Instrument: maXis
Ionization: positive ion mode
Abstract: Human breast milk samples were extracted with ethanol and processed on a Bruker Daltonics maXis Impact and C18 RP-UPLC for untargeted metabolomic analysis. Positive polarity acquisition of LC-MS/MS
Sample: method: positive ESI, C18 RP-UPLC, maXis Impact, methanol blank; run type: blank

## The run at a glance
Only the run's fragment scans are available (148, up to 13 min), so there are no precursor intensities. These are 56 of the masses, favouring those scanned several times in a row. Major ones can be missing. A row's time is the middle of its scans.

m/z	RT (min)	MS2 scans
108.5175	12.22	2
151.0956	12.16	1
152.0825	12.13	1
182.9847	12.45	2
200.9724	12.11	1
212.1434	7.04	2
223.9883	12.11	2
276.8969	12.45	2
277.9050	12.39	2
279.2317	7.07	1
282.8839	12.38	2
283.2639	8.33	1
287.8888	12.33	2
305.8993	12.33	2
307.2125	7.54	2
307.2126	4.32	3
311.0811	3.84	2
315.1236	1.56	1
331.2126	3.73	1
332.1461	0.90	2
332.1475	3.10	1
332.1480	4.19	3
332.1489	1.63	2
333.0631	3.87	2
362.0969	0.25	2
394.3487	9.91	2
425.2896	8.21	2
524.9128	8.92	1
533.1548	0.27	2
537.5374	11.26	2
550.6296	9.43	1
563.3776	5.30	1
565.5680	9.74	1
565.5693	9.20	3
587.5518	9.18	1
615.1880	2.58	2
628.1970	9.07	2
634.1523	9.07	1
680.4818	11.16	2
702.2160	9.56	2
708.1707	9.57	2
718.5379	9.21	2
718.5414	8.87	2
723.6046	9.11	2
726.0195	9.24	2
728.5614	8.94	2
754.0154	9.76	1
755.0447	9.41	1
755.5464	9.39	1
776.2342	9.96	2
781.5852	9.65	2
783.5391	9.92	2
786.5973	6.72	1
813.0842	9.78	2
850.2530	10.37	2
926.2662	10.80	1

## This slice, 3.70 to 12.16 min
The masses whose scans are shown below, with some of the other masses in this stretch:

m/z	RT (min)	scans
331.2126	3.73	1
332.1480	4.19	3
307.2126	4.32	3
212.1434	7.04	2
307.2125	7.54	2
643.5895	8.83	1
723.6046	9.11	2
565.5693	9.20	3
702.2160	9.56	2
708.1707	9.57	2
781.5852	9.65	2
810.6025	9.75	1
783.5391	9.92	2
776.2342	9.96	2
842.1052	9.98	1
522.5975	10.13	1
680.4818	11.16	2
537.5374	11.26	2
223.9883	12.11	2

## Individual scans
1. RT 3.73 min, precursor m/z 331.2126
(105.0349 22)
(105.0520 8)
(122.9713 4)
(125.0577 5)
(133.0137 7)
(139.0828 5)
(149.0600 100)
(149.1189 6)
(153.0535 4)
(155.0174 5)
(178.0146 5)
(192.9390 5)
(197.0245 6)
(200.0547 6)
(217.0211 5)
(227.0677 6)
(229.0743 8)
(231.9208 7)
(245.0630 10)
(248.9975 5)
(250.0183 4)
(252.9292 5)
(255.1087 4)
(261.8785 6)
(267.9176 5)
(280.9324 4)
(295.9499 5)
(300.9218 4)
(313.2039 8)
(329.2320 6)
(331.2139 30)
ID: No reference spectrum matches. Formula candidates: C17H31O6+ 0.15.

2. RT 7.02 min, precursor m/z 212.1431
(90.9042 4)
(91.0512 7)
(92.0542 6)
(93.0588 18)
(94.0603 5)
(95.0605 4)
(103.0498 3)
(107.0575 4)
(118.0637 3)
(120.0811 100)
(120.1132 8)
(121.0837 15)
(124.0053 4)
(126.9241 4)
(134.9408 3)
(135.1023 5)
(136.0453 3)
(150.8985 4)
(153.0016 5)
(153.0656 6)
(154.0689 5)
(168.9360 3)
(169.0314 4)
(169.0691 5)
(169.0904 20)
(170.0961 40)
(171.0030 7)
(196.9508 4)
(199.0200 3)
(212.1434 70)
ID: Ion C15H18N+, likely [M+H]+ of C15H17N; structure open. This scan alone may not settle the call. Estimated probability 0.85.

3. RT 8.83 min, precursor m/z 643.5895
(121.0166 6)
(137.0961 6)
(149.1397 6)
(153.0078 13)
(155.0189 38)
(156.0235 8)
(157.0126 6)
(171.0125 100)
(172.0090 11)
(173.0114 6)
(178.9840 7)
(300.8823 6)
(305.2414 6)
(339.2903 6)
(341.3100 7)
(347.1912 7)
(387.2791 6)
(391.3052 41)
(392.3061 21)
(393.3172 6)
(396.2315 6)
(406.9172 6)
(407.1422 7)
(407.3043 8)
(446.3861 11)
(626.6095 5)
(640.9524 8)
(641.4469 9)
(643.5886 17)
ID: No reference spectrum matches. Formula: undetermined. Low-mass fragments fit 149.1397 C5H17N4O+, 137.0961 C9H13O+.

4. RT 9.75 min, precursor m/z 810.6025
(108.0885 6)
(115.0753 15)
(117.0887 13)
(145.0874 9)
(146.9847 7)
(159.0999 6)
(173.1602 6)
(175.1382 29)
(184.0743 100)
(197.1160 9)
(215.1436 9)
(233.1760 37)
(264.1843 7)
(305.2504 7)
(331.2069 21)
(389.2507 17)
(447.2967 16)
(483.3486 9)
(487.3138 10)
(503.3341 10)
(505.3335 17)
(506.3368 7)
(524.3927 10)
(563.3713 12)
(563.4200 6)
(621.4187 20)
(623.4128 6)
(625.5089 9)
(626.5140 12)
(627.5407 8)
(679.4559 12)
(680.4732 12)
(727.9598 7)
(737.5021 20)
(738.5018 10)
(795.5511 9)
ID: Assigned ions: 563.3713 C29H56O8P+, 331.2069 C24H27O+, 115.0753 C6H11O2+. Best ion formula, uncertain: C46H85NO8P+.

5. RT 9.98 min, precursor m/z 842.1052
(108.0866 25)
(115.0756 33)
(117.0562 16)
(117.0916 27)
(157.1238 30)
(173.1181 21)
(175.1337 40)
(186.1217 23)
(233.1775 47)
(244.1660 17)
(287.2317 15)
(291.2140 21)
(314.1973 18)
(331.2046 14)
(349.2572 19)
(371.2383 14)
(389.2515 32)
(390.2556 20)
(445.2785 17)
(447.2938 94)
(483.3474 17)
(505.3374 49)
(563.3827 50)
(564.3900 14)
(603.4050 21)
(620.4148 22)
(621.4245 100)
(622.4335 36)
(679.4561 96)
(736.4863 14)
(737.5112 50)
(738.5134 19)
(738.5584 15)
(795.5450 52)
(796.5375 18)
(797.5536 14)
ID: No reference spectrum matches. Formula: undetermined. Low-mass fragments fit 173.1181 C9H17O3+, 117.0916 C6H13O2+, 115.0756 C6H11O2+.

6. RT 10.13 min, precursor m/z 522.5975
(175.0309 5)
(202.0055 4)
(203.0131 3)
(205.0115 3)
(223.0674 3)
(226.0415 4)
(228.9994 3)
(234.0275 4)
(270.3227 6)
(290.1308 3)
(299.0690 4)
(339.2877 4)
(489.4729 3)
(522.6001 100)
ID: Best ion formula, uncertain: C36H76N+.

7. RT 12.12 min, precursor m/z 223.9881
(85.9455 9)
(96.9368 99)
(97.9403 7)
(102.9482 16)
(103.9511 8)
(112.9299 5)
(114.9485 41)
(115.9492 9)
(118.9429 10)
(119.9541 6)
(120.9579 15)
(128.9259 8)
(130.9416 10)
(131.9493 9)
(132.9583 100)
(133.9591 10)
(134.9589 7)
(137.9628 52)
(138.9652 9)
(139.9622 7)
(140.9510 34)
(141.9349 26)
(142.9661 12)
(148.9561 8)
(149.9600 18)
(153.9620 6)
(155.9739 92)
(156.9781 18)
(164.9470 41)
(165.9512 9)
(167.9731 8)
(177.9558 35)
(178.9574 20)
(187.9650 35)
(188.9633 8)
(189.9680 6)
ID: Likely inorganic or metal-containing ion. Estimated probability 0.80.

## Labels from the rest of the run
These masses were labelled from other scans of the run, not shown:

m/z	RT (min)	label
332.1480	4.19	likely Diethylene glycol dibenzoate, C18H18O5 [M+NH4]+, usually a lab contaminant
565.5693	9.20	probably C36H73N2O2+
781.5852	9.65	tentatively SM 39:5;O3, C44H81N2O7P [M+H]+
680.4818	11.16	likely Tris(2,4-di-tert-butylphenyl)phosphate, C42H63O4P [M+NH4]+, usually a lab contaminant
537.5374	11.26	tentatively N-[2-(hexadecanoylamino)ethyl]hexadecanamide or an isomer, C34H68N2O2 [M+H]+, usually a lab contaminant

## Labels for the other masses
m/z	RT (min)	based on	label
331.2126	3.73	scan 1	unknown
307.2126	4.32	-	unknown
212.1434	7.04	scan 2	probably C15H17N [M+H]+
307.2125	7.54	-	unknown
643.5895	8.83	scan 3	unknown
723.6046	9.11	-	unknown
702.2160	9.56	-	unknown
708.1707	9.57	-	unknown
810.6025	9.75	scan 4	tentatively C46H85NO8P+
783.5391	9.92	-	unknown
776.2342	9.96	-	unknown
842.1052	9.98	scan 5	unknown
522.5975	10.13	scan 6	tentatively C36H76N+
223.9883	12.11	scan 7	probably an inorganic or metal-containing ion